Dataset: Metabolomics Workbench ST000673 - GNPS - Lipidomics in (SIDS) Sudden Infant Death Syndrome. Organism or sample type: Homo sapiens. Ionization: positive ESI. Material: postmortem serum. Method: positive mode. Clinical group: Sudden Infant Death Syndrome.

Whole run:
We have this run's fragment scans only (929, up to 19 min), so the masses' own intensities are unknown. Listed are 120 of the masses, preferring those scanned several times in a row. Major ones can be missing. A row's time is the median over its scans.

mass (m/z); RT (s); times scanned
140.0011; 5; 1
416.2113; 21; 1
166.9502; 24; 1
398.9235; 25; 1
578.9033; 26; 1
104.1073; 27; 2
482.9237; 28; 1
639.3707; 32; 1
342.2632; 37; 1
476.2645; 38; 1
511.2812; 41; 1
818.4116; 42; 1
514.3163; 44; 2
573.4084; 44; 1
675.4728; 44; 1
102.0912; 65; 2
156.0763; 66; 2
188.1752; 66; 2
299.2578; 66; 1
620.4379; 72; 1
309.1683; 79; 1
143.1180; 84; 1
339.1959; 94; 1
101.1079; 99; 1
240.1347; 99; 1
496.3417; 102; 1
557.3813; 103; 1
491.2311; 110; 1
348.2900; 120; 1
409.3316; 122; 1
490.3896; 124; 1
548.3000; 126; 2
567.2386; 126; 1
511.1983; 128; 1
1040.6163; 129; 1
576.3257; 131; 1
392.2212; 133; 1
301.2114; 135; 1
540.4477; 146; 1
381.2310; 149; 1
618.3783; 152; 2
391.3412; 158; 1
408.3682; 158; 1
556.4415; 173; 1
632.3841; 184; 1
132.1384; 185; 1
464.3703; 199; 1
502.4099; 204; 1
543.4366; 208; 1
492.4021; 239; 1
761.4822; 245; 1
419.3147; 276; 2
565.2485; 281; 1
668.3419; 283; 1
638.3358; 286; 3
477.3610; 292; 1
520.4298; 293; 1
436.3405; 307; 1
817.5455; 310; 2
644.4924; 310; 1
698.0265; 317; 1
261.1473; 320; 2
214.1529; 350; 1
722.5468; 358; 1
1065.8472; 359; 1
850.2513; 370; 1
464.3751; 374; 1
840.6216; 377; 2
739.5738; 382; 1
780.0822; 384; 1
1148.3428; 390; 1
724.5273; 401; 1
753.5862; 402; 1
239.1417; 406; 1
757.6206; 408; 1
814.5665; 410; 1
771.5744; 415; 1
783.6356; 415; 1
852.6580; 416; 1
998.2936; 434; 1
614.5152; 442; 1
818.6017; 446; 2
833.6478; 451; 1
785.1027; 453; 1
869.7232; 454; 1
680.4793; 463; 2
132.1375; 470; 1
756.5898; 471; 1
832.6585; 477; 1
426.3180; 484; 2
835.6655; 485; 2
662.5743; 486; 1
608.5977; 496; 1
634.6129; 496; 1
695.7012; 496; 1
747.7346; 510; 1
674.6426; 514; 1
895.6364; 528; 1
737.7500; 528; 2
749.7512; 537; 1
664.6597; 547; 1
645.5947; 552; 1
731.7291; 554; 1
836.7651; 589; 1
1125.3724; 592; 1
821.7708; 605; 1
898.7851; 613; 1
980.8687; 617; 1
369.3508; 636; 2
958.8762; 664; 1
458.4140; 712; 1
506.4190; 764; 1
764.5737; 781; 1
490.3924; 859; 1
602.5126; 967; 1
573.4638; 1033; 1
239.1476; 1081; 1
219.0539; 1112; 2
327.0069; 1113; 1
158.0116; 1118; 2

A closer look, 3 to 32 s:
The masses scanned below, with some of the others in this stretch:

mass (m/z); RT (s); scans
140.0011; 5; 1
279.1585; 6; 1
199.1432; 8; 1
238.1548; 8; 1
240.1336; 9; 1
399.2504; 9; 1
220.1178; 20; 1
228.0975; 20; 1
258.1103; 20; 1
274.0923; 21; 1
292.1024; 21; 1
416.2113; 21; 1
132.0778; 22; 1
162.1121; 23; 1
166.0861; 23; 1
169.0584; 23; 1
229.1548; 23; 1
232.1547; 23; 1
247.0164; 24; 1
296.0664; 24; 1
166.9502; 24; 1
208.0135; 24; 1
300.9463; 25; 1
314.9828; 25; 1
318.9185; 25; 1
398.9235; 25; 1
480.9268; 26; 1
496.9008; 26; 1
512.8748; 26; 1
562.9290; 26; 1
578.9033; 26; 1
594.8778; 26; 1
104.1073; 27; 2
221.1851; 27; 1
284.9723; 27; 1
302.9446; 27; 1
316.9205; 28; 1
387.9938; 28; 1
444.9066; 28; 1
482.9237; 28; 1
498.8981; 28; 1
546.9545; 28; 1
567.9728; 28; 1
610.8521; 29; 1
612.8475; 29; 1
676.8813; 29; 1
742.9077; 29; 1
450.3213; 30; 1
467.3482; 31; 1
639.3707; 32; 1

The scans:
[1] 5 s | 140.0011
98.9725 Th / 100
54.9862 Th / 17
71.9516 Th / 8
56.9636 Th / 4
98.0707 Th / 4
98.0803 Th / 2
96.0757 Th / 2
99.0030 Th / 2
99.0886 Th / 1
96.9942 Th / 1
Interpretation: Likely inorganic or metal-containing ion. Confidence 0.80.

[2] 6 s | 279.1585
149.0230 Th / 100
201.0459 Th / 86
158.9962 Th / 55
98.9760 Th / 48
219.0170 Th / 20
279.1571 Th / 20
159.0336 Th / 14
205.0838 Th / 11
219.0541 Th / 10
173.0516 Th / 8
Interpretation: Likely calcium adduct ion: CaC10H27N2O4+. Confidence 0.73.

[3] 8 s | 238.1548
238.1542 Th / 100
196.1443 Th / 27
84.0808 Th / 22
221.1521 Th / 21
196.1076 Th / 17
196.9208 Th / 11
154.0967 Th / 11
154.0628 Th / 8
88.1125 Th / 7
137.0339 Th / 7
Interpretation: Ion formula probably C12H20N3O2+. This ion alone may not settle the call. Confidence 0.58.
Peak assignments: 84.0808 C5H10N+; 88.1125 C5H14N+; 137.0339 C6H5N2O2+; 154.0967 C7H12N3O+ (loss of C5H8O); 196.1076 C9H14N3O2+ (loss of C3H6); 196.1443 C10H18N3O+ (loss of C2H2O); 221.1521 C12H19N3O+•; 238.1542 C12H20N3O2+ precursor

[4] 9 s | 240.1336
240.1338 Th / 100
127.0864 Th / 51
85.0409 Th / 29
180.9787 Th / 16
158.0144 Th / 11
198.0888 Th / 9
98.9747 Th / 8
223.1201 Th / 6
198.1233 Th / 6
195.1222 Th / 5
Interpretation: Precursor loses C2H2O to 198.1233. Formula: undetermined. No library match.

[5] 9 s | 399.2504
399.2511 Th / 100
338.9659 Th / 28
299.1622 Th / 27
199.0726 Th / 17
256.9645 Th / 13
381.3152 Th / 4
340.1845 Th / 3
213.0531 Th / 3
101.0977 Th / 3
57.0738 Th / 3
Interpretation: Ion formula probably C18H40O7P+.

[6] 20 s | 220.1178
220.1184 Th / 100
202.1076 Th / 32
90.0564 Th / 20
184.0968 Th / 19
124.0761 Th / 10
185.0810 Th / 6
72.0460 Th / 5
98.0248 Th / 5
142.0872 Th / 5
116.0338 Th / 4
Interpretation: Composition C9H18NO5+; not identified further. Confidence 1.00.
Peak assignments: 116.0338 C4H6NO3+; 124.0761 C7H10NO+; 142.0872 C7H12NO2+ (loss of C2H6O3); 184.0968 C9H14NO3+ (loss of 2 H2O); 185.0810 C9H13O4+ (loss of H2O + NH3); 202.1076 C9H16NO4+ (loss of H2O); 220.1184 C9H18NO5+ precursor

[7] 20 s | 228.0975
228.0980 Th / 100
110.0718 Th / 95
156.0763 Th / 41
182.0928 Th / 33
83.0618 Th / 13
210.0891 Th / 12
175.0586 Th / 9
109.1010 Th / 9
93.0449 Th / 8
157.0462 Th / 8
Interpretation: Likely 2-(1-carboxyethylamino)-3-(1H-imidazol-5-yl)propanoic acid, CC(NC(Cc1cnc[nH]1)C(=O)O)C(=O)O or a close isomer (C9H13N3O4, [M+H]+). Confidence 0.76.
Peak assignments: 93.0449 C5H5N2+; 109.1010 C8H13+; 110.0718 C5H8N3+; 156.0763 C6H10N3O2+ (loss of C3H4O2); 182.0928 C8H12N3O2+ (loss of CH2O2); 228.0980 C9H14N3O4+ precursor

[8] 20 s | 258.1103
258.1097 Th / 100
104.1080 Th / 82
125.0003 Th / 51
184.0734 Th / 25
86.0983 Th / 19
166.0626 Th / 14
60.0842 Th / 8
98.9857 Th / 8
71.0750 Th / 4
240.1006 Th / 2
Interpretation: Putatively Glycero-3-phosphocholine (C8H20NO6P, [M+H]+): C[N+](C)(C)CCOP(=O)([O-])OCC(O)CO.
Peak assignments: 104.1080 C5H14NO+ choline; 125.0003 C2H6O4P+; 166.0626 C5H13NO3P+ (loss of C3H8O3); 184.0734 C5H15NO4P+ phosphocholine head group; 258.1097 C8H21NO6P+ precursor

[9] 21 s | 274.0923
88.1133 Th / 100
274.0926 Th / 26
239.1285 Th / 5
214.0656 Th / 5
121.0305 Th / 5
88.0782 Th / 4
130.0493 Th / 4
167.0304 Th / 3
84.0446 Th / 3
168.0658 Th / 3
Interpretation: Ion formula probably C11H16NO7+. This ion alone may not settle the call.

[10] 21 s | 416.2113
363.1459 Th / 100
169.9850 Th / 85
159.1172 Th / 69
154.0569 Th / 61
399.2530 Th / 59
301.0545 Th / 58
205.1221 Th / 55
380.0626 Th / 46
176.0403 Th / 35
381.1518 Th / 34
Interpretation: Low-mass fragments fit 159.1172 C12H15+. Formula: undetermined. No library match.

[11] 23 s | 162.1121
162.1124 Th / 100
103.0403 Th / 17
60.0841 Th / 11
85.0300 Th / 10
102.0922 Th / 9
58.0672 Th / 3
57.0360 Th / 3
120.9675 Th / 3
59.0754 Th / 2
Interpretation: Ion formula probably C7H16NO3+. A better scan would help confirm this.

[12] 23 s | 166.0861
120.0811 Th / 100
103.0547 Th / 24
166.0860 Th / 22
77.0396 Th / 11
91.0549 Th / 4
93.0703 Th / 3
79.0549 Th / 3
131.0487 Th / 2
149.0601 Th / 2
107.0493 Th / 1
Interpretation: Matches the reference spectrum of Phenylalanine. Formula C9H11NO2, ion [M+H]+, structure O=C(O)C(N)Cc1ccccc1.
Peak assignments: 77.0396 C6H5+ (loss of C3H7NO2); 79.0549 C6H7+ (loss of C3H5NO2); 91.0549 C7H7+ (loss of C2H5NO2); 93.0703 C7H9+ (loss of C2H3NO2); 103.0547 C8H7+ (loss of CH5NO2); 107.0493 C7H7O+ (loss of C2H5NO); 120.0811 C8H10N+ (loss of CH2O2); 166.0860 C9H12NO2+ precursor

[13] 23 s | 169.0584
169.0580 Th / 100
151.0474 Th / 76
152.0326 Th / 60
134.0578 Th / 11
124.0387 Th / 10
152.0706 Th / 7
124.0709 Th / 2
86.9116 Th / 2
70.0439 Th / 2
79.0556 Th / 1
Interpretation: [M+Na]+ of C5H10N2O3: Glutamine, NC(=O)CCC(N)C(=O)O. Confidence 0.92. Class: Carboxylic acids and derivatives.
Peak assignments: 151.0474 C5H8N2NaO2+ (loss of H2O); 152.0326 C5H7NNaO3+ (loss of NH3); 169.0580 C5H10N2NaO3+ precursor
Ranked candidates for C5H10N2O3 [M+Na]+: Glutamine, NC(=O)CCC(N)C(=O)O, p=92%; something else, p=8%

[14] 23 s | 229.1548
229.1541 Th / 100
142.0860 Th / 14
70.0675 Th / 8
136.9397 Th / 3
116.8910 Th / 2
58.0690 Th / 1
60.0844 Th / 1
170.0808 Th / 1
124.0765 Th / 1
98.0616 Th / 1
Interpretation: Ion formula probably C11H21N2O3+. This spectrum alone may not be enough to confirm it. Confidence 0.84.
Peak assignments: 124.0765 C7H10NO+; 142.0860 C7H12NO2+ (loss of C4H9NO); 170.0808 C8H12NO3+ (loss of C3H9N); 229.1541 C11H21N2O3+ precursor
Ranked candidates for C11H20N2O3 [M]+: Tmap, CC(C(=O)N1CCCC1C(=O)[O-])[N+](C)(C)C, p=49%; something else, p=51%

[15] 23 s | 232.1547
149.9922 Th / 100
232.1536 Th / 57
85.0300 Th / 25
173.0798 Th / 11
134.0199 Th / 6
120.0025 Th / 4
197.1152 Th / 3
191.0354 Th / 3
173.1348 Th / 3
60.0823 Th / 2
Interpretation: Composition C11H22NO4+; not identified further. A better scan would help confirm this. Much of the strong signal is not assigned to this ion.

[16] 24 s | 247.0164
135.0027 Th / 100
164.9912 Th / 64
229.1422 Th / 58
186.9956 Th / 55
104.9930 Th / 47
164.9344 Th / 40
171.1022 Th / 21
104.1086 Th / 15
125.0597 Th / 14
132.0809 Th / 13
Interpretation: Precursor loses C2H4O2 to 186.9956. Formula: undetermined. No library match.

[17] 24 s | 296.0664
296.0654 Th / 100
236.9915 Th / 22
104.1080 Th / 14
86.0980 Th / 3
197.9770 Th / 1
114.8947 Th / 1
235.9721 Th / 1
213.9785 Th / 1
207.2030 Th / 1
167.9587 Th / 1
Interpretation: Comes out with scan 8, and the two masses fit one molecule, C8H20NO6P, as [M+H]+ there and [M+K]+ here. Going by this scan only: Low-mass fragments fit 104.1080 C5H14NO+. Possible markers: 104.1080 (choline). Tentative formulas, best first: C8H20KNO6P+ 0.09. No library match.

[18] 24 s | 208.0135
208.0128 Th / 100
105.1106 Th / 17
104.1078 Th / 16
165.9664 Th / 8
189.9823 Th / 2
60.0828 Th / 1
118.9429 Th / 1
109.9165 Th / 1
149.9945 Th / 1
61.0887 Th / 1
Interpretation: Precursor loses C3H6 to 165.9664. Formula: undetermined. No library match.

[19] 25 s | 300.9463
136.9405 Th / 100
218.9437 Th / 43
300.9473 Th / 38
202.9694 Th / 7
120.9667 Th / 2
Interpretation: Likely inorganic or metal-containing ion. Confidence 0.80.

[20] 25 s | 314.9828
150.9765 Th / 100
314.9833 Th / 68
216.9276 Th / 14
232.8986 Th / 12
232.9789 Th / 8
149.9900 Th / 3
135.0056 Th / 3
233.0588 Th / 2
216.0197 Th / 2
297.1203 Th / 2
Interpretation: Likely inorganic or metal-containing ion. Confidence 0.80.

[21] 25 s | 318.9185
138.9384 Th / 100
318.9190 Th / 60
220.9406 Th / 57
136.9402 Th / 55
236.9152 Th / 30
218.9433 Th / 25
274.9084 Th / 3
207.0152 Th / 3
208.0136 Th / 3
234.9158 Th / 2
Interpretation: Likely inorganic or metal-containing ion. Confidence 0.80.

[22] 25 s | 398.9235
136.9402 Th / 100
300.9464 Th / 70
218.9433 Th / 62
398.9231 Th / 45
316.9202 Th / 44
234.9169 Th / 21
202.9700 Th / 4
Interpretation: Likely inorganic or metal-containing ion. Confidence 0.80.

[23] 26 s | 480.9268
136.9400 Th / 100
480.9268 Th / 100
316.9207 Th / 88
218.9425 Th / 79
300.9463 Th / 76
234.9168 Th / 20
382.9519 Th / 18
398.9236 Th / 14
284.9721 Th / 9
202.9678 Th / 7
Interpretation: Likely inorganic or metal-containing ion. Confidence 0.80.

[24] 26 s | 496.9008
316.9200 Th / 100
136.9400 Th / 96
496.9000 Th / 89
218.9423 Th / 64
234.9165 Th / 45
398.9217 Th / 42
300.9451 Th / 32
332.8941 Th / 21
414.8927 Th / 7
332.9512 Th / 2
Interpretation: Likely inorganic or metal-containing ion. Confidence 0.80.

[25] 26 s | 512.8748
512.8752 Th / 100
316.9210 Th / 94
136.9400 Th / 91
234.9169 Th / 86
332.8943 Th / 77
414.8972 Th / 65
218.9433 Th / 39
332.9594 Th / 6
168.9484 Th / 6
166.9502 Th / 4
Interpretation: Likely inorganic or metal-containing ion. Confidence 0.80.

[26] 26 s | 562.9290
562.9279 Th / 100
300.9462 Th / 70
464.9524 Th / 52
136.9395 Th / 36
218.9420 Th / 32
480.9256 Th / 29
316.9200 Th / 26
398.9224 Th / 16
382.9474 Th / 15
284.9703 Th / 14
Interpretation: Likely inorganic or metal-containing ion. Confidence 0.80.

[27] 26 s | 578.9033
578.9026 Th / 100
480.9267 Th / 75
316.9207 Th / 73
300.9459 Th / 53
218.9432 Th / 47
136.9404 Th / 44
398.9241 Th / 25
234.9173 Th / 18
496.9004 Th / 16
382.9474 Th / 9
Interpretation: Likely inorganic or metal-containing ion. Confidence 0.80.

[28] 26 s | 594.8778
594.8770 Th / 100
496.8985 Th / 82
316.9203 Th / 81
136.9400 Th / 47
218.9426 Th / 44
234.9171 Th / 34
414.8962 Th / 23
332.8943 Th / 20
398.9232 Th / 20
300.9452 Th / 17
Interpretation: Likely inorganic or metal-containing ion. Confidence 0.80.

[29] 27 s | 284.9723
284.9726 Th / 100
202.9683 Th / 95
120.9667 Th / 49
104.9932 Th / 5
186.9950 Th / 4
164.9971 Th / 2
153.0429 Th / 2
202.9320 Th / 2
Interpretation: Likely inorganic or metal-containing ion. Confidence 0.80.

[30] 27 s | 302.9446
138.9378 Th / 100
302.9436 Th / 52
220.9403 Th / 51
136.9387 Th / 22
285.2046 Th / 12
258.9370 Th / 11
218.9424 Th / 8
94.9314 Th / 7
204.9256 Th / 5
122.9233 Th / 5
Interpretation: Likely inorganic or metal-containing ion. Confidence 0.80.

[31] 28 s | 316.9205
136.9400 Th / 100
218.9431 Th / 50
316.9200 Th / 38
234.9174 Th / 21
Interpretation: Likely salt cluster ion: C4H9O8PNaK2+. Confidence 0.97.

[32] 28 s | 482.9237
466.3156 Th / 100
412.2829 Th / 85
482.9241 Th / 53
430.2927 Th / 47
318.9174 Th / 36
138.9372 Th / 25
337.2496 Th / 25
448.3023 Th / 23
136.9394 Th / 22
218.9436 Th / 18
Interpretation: Likely inorganic or metal-containing ion. A better scan would help confirm this. Confidence 0.73.

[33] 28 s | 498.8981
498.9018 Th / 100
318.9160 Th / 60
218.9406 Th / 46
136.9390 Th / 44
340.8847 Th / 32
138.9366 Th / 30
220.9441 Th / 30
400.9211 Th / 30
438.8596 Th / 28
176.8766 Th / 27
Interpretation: Likely salt cluster ion. Confidence 0.80.

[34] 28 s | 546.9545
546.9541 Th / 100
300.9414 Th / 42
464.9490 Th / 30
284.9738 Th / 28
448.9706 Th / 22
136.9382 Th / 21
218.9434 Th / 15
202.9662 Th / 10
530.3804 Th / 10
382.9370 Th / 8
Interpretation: Likely inorganic or metal-containing ion. A better scan would help confirm this. Confidence 0.66.

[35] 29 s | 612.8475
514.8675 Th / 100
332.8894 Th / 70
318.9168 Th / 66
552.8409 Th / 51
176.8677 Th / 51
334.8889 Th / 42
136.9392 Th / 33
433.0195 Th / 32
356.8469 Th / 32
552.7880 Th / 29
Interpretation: Likely inorganic or metal-containing ion. A better scan would help confirm this. Confidence 0.73.

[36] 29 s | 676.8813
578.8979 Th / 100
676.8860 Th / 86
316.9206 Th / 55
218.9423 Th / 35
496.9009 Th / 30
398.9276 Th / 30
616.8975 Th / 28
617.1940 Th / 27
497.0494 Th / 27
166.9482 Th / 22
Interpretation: Likely inorganic or metal-containing ion. A better scan would help confirm this. Confidence 0.64.

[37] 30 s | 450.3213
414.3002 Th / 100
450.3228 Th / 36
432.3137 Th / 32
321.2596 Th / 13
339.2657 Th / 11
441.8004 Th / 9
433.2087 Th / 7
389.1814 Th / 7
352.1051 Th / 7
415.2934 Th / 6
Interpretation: Likely glycodeoxycholic acid, CC(CCC(=O)NCC(=O)O)C1CCC2C3CCC4CC(O)CCC4(C)C3CC(O)C12C or a close isomer (C26H43NO5, [M+H]+). A better scan would help confirm this. Confidence 0.81.
Peak assignments: 321.2596 C24H33+; 414.3002 C26H40NO3+ (loss of 2 H2O); 432.3137 C26H42NO4+ (loss of H2O); 450.3228 C26H44NO5+ precursor
Ranked candidates for C26H43NO5 [M+H]+: glycodeoxycholic acid, CC(CCC(=O)NCC(=O)O)C1CCC2C3CCC4CC(O)CCC4(C)C3CC(O)C12C, p=35%; Glycoursodeoxycholic acid, CC(CCC(=O)NCC(=O)O)C1CCC2C3C(O)CC4CC(O)CCC4(C)C3CCC12C, p=4%; Glycohyodeoxycholic acid, CC(CCC(=O)NCC(=O)O)C1CCC2C3CC(O)C4CC(O)CCC4(C)C3CCC12C, p=3%; something else, p=58%

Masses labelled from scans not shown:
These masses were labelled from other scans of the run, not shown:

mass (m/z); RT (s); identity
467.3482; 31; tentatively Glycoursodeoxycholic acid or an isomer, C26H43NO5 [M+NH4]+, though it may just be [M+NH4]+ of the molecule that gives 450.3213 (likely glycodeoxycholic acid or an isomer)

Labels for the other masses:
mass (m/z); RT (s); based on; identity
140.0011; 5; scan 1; probably an inorganic or metal-containing ion
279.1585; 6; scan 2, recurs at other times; probably a calcium adduct ion (perhaps background, or a peak's tail)
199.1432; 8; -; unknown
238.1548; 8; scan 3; tentatively C12H20N3O2+
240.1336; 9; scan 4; unknown
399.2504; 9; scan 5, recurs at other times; tentatively C18H40O7P+ (perhaps background, or a peak's tail)
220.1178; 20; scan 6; C9H18NO5+
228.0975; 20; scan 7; likely 2-(1-carboxyethylamino)-3-(1H-imidazol-5-yl)propanoic acid or an isomer, C9H13N3O4 [M+H]+
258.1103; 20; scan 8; putatively Glycero-3-phosphocholine, C8H20NO6P [M+H]+
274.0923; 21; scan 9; tentatively C11H16NO7+
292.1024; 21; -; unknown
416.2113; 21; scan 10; unknown
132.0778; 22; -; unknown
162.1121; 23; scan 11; tentatively C7H16NO3+
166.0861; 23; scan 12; putatively Phenylalanine, C9H11NO2 [M+H]+
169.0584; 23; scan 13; Glutamine, C5H10N2O3 [M+Na]+
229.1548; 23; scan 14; tentatively C11H21N2O3+
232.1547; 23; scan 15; probably C11H22NO4+ (the spectrum may be mixed)
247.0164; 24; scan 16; unknown
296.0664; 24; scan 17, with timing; probably [M+K]+ of the molecule that gives 258.1103 (putatively Glycero-3-phosphocholine)
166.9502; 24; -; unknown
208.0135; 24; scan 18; unknown
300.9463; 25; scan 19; probably an inorganic or metal-containing ion
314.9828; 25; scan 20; probably an inorganic or metal-containing ion
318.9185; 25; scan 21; probably an inorganic or metal-containing ion
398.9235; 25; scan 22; probably an inorganic or metal-containing ion
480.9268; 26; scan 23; probably an inorganic or metal-containing ion
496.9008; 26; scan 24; probably an inorganic or metal-containing ion
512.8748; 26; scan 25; probably an inorganic or metal-containing ion
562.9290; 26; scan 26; probably an inorganic or metal-containing ion
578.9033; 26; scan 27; probably an inorganic or metal-containing ion
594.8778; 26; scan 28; probably an inorganic or metal-containing ion
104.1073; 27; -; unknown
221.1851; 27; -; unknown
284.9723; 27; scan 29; probably an inorganic or metal-containing ion
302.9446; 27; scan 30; probably an inorganic or metal-containing ion
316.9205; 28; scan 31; probably a salt cluster ion
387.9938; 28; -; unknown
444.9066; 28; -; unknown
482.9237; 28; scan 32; probably an inorganic or metal-containing ion
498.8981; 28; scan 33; probably a salt cluster ion
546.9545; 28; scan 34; probably an inorganic or metal-containing ion
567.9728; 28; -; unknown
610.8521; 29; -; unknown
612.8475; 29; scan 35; probably an inorganic or metal-containing ion
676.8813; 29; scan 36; probably an inorganic or metal-containing ion
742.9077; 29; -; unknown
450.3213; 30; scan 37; likely glycodeoxycholic acid or an isomer, C26H43NO5 [M+H]+
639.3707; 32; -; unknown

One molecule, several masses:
- At 20 s, 2 masses probably come from one molecule, putatively Glycero-3-phosphocholine (C8H20NO6P): 258.1103 [M+H]+ and 296.0664 [M+K]+.